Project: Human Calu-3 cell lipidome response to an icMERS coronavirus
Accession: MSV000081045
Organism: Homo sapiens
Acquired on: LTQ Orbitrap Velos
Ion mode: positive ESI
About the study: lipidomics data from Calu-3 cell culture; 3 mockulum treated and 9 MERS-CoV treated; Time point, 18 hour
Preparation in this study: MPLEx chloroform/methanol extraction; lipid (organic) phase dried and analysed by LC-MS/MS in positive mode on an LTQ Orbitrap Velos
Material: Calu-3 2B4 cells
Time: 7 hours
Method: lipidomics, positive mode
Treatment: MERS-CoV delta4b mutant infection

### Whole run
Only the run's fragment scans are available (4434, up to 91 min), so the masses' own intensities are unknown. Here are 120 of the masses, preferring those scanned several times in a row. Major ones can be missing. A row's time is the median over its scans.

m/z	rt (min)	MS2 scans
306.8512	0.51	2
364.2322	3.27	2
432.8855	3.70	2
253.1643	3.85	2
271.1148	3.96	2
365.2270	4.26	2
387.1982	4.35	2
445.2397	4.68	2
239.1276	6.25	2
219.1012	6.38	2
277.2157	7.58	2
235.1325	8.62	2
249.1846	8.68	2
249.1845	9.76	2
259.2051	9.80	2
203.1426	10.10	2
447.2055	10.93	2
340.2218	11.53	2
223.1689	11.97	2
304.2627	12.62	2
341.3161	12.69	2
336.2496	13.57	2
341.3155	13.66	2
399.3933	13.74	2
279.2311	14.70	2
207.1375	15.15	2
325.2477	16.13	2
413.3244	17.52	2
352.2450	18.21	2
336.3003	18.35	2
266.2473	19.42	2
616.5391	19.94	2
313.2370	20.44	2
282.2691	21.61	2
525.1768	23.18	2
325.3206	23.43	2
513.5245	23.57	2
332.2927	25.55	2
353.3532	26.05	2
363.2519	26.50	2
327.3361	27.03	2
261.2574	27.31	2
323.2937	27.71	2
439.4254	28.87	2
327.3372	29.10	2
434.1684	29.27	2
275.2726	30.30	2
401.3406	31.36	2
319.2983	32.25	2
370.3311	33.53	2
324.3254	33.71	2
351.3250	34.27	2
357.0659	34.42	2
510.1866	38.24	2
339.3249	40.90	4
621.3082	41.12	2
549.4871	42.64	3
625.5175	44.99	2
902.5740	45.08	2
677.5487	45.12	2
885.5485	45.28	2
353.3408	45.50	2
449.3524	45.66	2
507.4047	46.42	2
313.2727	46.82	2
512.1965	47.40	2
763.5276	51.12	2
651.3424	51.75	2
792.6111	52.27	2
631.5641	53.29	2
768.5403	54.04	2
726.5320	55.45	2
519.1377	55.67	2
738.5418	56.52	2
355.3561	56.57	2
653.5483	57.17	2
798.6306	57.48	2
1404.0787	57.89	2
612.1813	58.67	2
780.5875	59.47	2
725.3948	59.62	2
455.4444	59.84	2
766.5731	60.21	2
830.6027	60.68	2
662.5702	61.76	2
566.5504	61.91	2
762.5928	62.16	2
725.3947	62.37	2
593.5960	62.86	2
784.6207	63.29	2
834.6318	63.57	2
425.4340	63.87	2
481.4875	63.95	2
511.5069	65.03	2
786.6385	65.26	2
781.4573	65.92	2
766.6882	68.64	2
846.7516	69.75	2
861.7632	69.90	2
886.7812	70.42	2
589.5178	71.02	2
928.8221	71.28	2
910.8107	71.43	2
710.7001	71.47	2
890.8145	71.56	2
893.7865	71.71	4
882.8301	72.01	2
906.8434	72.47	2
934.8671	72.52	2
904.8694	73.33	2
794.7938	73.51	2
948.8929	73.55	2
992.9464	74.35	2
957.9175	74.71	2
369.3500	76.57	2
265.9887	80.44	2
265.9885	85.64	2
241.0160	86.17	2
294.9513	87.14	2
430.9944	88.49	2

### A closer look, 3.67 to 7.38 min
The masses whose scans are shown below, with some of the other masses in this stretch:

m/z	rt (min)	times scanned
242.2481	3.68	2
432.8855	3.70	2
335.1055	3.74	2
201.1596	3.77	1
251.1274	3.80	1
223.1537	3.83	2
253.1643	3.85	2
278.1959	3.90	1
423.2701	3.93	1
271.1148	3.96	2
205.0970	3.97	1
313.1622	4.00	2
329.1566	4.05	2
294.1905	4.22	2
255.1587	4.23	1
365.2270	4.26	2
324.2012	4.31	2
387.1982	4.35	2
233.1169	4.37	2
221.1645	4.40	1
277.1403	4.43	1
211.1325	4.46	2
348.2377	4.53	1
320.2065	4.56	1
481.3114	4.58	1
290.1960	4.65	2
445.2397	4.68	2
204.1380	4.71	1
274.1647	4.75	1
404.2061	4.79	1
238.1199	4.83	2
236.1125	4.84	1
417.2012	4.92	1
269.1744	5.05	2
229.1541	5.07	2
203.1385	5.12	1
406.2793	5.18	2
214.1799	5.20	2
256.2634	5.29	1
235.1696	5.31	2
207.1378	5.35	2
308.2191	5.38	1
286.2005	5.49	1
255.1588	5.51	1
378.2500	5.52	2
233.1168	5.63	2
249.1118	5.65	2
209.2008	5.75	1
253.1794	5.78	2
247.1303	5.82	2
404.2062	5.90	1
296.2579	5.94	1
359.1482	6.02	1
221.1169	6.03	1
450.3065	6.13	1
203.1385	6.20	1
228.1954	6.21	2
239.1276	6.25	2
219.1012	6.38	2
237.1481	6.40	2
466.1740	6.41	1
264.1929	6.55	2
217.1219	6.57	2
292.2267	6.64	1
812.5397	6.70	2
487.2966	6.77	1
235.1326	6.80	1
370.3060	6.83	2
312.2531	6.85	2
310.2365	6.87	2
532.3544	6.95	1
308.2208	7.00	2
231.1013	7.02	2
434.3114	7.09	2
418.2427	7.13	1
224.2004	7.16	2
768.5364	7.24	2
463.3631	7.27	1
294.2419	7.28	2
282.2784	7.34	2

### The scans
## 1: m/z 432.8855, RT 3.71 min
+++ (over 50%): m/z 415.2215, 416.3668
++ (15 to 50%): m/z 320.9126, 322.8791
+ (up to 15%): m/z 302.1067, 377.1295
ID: Reads as inorganic or metal-containing ion. A better scan would help confirm this.

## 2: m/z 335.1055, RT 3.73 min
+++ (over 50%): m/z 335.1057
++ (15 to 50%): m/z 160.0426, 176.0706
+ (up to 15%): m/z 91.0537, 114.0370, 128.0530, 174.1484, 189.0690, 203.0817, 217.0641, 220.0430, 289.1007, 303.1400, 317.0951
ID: C16H18N2O4S, seen as [M+H]+. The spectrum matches Penicillin G, CC1(C)SC2C(N=C(O)Cc3ccccc3)C(=O)N2C1C(=O)O (MSI level 2). Compound class: Carboxylic acids and derivatives.
Peaks:
335.1057 = C16H19N2O4S+ precursor
317.0951 = C16H17N2O3S+ (loss of H2O)
289.1007 = C15H17N2O2S+ (loss of CH2O2)
220.0430 = C11H10NO2S+ (loss of C5H9NO2)
217.0641 = C8H13N2O3S+ (loss of C8H6O)
203.0817 = C11H11N2O2+ (loss of C5H8O2S)
176.0706 = C10H10NO2+ (loss of C6H9NO2S)
160.0426 = C6H10NO2S+ (loss of C10H9NO2)
128.0530 = C6H10NS+
114.0370 = C5H8NS+
91.0537 = C7H7+ benzyl/tropylium

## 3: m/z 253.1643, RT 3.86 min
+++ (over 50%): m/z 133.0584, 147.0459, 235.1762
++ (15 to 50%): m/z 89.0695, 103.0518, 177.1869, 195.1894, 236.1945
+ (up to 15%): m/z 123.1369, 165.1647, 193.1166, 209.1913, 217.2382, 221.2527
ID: Ion formula C11H25O6+; adduct and structure open. A better scan would help confirm this. Much of the strong signal is not assigned to this ion.

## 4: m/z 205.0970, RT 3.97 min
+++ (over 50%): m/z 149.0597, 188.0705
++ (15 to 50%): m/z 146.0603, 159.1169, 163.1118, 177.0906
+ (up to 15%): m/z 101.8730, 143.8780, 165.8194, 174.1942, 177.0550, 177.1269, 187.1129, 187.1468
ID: Likely Tryptophan, NC(Cc1c[nH]c2ccccc12)C(=O)O (C11H12N2O2, [M+H]+). Class: Indoles and derivatives. A better scan would help confirm this.
Chance of each structure for C11H12N2O2 [M+H]+:
Tryptophan, NC(Cc1c[nH]c2ccccc12)C(=O)O, p=0.77
other, p=0.23
Peaks:
188.0705 = C11H10NO2+ (loss of NH3)
149.0597 = C9H9O2+ (loss of C2H4N2)
146.0603 = C9H8NO+ (loss of C2H5NO)

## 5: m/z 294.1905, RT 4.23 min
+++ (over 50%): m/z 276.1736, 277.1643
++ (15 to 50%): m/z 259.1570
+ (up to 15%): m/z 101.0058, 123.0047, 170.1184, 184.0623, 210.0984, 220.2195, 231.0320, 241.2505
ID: Tentative composition C13H28NO6+. Another ion of the same compound would help confirm this.

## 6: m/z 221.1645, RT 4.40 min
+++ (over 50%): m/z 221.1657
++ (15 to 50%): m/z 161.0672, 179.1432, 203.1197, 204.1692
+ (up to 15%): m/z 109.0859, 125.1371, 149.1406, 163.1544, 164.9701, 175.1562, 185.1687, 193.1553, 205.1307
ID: Tentative composition C13H21N2O+.

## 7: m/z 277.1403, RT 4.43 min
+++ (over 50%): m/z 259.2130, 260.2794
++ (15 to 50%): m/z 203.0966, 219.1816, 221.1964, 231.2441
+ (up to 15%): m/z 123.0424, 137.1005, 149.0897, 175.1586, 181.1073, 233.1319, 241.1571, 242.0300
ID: Tentative composition C14H22NaO4+. A better scan would help confirm this.

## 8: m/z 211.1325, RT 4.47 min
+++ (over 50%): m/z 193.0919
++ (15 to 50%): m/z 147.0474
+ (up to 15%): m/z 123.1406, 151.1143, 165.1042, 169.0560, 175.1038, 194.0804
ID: Ion formula C12H19O3+; adduct and structure open. A better scan would help confirm this. Much of the strong signal is not assigned to this ion.

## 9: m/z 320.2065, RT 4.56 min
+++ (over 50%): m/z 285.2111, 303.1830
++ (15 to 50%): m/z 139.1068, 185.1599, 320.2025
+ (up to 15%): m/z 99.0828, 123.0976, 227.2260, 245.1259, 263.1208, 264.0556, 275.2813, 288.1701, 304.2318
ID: Tentative composition C15H30NO6+. A better scan would help confirm this.

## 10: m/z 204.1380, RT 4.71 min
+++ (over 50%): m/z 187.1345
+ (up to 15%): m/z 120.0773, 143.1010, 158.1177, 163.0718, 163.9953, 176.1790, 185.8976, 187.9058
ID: Tentative composition C13H18NO+.
Peaks:
187.1345 = C13H17N+•

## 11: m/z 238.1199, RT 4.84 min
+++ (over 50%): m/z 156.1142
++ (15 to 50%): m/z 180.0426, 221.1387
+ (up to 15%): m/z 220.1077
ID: Formula candidates: C9H21NO4P+, score 0.29.

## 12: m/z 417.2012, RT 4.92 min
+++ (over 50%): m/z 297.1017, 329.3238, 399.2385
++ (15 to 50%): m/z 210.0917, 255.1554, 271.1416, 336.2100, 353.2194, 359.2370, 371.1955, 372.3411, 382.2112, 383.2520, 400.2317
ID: Tentative composition C22H29N2O6+. Another ion of the same compound would help confirm this.

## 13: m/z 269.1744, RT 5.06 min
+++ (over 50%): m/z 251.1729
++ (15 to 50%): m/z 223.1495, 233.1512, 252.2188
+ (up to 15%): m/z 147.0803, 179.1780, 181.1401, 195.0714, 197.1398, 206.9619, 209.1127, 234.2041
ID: Ion formula C15H25O4+; adduct and structure open. A better scan would help confirm this. Much of the strong signal is not assigned to this ion.

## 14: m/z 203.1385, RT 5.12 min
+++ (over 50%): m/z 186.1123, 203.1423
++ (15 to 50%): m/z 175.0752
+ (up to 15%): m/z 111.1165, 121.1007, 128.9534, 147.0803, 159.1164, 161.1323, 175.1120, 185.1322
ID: Mass differences fit NH3 to 186.1123. Formula candidates: C9H19N2O3+, score 0.78. Assuming C9H19N2O3+: peaks explained: 186.1123 C9H16NO3+, 111.1165 C8H15+.

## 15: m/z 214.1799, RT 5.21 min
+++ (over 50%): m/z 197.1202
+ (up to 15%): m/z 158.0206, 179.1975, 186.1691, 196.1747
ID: Ion formula C12H24NO2+; adduct and structure open. A better scan would help confirm this. Much of the strong signal is not assigned to this ion.

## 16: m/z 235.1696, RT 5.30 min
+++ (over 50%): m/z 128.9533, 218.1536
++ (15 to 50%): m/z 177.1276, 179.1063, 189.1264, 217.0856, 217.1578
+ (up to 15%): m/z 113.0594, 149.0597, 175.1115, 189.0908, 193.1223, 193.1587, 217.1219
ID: Mass differences fit C2H2O to 193.1587, C3H6 to 193.1223, C4H8 to 179.1063. By mass alone: 113.0594 C6H9O2+.

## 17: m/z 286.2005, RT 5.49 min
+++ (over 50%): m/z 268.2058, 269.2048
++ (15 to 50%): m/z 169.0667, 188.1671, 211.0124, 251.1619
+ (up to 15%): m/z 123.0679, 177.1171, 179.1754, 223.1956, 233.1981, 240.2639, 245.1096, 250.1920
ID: Tentative composition C15H28NO4+. Much of the strong signal is not assigned to this ion.

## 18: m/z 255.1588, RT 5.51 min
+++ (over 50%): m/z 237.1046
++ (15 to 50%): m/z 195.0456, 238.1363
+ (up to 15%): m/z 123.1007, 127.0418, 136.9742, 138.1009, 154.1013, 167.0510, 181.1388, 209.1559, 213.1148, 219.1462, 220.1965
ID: Tentative composition C14H23O4+. A better scan would help confirm this. Much of the strong signal is not assigned to this ion.

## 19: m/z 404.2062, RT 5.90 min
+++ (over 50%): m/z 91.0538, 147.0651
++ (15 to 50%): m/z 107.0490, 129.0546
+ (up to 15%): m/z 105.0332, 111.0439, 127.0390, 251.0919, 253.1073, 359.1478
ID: Ion formula C22H30NO6+; adduct and structure open.
Peaks:
359.1478 = C20H23O6+ (loss of C2H7N)
253.1073 = C13H17O5+ (loss of C9H13NO)
251.0919 = C13H15O5+ (loss of C9H15NO)
147.0651 = C6H11O4+
129.0546 = C6H9O3+
127.0390 = C6H7O3+
111.0439 = C6H7O2+
107.0490 = C7H7O+
105.0332 = C7H5O+
91.0538 = C7H7+

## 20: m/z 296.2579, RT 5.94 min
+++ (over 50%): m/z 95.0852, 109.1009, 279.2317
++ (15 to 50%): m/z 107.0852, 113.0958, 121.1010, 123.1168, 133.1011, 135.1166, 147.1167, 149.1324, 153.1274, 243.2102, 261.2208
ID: Ion formula C18H34NO2+; adduct and structure open.
Peaks:
279.2317 = C18H31O2+ (loss of NH3)
261.2208 = C18H29O+ (loss of H2O + NH3)
243.2102 = C18H27+ (loss of 2 H2O + NH3)
153.1274 = C10H17O+ (loss of C8H17NO)
149.1324 = C11H17+ (loss of C7H17NO2)
147.1167 = C11H15+
135.1166 = C10H15+ (loss of C8H19NO2)
133.1011 = C10H13+
123.1168 = C9H15+ (loss of C9H19NO2)
121.1010 = C9H13+ (loss of C9H21NO2)
113.0958 = C7H13O+ (loss of C11H21NO)
109.1009 = C8H13+ (loss of C10H21NO2)
107.0852 = C8H11+ (loss of C10H23NO2)
95.0852 = C7H11+

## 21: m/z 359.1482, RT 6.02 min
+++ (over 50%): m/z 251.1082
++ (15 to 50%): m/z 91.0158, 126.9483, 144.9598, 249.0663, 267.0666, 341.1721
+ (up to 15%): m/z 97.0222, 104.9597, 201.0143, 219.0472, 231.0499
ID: Tentative composition C20H23O6+. A better scan would help confirm this. Much of the strong signal is not assigned to this ion.

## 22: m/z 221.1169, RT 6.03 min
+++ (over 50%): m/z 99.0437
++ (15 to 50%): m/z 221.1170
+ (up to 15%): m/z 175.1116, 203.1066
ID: Ion formula C13H17O3+; adduct and structure open.
Peaks:
221.1170 = C13H17O3+ precursor
203.1066 = C13H15O2+ (loss of H2O)
175.1116 = C12H15O+ (loss of CH2O2)
99.0437 = C5H7O2+ (loss of C8H10O)

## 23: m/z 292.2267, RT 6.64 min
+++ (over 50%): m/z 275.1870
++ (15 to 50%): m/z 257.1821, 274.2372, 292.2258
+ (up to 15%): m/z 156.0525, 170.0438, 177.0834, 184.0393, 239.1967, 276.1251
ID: Tentative composition C18H30NO2+.

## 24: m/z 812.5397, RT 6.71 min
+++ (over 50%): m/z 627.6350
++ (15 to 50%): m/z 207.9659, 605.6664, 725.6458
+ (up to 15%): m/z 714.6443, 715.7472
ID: Tentative composition C44H79NO10P+. A better scan would help confirm this. Much of the strong signal is not assigned to this ion.

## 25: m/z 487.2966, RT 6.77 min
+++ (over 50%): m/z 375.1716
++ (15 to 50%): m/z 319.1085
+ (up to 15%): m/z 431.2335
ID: Tentatively CC(C)(C)c1cc2c(c(C(C)(C)C)c1)OP(=O)(O)Oc1c(cc(C(C)(C)C)cc1C(C)(C)C)C2 (C29H43O4P, [M+H]+). Class: Organic phosphoric acids and derivatives.
Chance of each structure for C29H43O4P [M+H]+:
CC(C)(C)c1cc2c(c(C(C)(C)C)c1)OP(=O)(O)Oc1c(cc(C(C)(C)C)cc1C(C)(C)C)C2, p=0.53
CC(C)(C)c1ccc2c(C(C)(C)C)c1Cc1c(C(C)(C)C)ccc(c1C(C)(C)C)OP(=O)(O)O2, p=0.04
COP1(=O)Oc2c(cc(C(C)(C)C)cc2C(C)(C)C)-c2cc(C(C)(C)C)cc(C(C)(C)C)c2O1, p=0.04
CC(C)(C)c1cc2c(c(C(C)(C)C)c1)Cc1c(cc(C(C)(C)C)cc1C(C)(C)C)OP(=O)(O)O2, p=0.04
other, p=0.35
Peaks:
431.2335 = C25H36O4P+ (loss of C4H8)
375.1716 = C21H28O4P+ (loss of C8H16)
319.1085 = C17H20O4P+ (loss of C12H24)

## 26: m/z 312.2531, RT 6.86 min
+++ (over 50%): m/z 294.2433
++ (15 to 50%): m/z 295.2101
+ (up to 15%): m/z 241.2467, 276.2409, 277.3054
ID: Tentative composition C18H34NO3+.
Peaks:
294.2433 = C18H32NO2+ (loss of H2O)

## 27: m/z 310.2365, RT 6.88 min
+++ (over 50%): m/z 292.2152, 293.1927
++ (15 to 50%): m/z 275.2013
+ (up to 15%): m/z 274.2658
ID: Ion formula C18H32NO3+; adduct and structure open. A better scan would help confirm this. Much of the strong signal is not assigned to this ion.

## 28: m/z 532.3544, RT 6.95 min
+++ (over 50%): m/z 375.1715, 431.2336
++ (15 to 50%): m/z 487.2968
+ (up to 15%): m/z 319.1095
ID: Mass differences fit C2H7N to 487.2968. Formula candidates: C31H51NO4P+, score 0.21.

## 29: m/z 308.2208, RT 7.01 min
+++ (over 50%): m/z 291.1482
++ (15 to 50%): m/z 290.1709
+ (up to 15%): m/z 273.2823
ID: Ion formula C18H30NO3+; adduct and structure open. A better scan would help confirm this. Much of the strong signal is not assigned to this ion.

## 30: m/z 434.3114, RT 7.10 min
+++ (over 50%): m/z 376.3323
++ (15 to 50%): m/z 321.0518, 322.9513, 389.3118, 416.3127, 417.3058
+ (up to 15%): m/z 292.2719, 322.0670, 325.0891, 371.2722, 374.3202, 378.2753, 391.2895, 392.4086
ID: Tentative composition C23H40N5O3+. A better scan would help confirm this. Much of the strong signal is not assigned to this ion.

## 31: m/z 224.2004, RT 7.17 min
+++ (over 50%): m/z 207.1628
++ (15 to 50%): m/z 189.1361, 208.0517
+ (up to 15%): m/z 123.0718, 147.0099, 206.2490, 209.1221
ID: Tentative composition C14H26NO+.

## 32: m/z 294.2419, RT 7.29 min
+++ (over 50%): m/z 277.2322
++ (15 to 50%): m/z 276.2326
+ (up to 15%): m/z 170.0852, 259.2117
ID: Tentative composition C18H32NO2+. Another ion of the same compound would help confirm this. Much of the strong signal is not assigned to this ion.

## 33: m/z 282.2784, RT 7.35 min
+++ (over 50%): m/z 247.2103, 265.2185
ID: Ion formula C18H36NO+; adduct and structure open. A better scan would help confirm this. Much of the strong signal is not assigned to this ion.

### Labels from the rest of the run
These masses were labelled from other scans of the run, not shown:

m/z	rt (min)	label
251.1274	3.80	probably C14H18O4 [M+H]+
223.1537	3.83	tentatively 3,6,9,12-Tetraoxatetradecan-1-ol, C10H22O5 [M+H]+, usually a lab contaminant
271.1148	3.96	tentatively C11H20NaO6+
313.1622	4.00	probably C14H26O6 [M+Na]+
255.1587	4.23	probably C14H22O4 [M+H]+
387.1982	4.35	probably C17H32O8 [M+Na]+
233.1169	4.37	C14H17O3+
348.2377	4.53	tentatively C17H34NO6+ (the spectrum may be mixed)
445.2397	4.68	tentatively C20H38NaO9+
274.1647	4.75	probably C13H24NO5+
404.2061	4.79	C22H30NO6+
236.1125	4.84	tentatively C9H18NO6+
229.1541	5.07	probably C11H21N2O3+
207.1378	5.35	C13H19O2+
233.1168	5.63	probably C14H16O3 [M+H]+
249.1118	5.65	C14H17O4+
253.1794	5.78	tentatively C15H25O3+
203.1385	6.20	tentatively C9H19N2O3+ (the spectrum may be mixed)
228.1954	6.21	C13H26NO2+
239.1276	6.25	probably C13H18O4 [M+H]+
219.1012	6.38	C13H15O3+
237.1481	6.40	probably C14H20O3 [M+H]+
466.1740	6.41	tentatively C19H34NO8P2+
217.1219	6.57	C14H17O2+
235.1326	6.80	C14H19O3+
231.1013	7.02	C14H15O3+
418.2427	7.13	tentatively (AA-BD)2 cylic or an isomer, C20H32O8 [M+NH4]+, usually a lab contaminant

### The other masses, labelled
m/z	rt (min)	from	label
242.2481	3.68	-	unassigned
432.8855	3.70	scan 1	probably an inorganic or metal-containing ion
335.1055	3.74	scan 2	putatively Penicillin G, C16H18N2O4S [M+H]+
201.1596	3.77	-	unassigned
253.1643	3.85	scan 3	probably C11H25O6+ (the spectrum may be mixed)
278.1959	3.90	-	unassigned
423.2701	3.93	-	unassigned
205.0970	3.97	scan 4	likely Tryptophan, C11H12N2O2 [M+H]+
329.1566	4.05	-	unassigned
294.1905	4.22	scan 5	tentatively C13H28NO6+
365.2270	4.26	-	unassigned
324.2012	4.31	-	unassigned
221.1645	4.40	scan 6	tentatively C13H21N2O+
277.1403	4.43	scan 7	tentatively C14H22NaO4+
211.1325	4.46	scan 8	probably C12H19O3+ (the spectrum may be mixed)
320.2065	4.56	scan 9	tentatively C15H30NO6+
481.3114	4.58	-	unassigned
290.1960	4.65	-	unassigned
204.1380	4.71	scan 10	tentatively C13H18NO+
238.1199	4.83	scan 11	unassigned
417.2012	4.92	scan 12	tentatively C22H29N2O6+
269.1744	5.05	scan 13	probably C15H25O4+ (the spectrum may be mixed)
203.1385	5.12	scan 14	unassigned
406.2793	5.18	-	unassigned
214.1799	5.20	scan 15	probably C12H24NO2+ (the spectrum may be mixed)
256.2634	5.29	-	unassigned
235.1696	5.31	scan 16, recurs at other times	unassigned (perhaps background, or a peak's tail)
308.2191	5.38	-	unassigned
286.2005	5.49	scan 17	tentatively C15H28NO4+ (the spectrum may be mixed)
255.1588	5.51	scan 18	tentatively C14H23O4+ (the spectrum may be mixed)
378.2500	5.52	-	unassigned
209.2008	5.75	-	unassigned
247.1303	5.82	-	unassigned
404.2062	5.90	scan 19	C22H30NO6+
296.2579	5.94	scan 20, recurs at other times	C18H34NO2+ (perhaps background, or a peak's tail)
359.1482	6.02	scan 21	tentatively C20H23O6+ (the spectrum may be mixed)
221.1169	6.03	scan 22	C13H17O3+
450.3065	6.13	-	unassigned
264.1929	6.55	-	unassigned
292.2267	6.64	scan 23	tentatively C18H30NO2+
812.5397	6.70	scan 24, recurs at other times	tentatively C44H79NO10P+ (the spectrum may be mixed) (perhaps background, or a peak's tail)
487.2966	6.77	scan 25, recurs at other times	tentatively CC(C)(C)c1cc2c(c(C(C)(C)C)c1)OP(=O)(O)Oc1c(cc(C(C)(C)C)cc1C(C)(C)C)C2, C29H43O4P [M+H]+, usually a lab contaminant (perhaps background, or a peak's tail)
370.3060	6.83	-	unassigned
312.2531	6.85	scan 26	tentatively C18H34NO3+
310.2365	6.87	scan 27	probably C18H32NO3+ (the spectrum may be mixed)
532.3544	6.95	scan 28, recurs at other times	unassigned (perhaps background, or a peak's tail)
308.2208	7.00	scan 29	probably C18H30NO3+ (the spectrum may be mixed)
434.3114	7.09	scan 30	tentatively C23H40N5O3+ (the spectrum may be mixed)
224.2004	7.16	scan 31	tentatively C14H26NO+
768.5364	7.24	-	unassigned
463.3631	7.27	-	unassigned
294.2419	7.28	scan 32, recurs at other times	tentatively C18H32NO2+ (the spectrum may be mixed) (perhaps background, or a peak's tail)
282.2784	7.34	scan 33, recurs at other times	probably C18H36NO+ (the spectrum may be mixed) (perhaps background, or a peak's tail)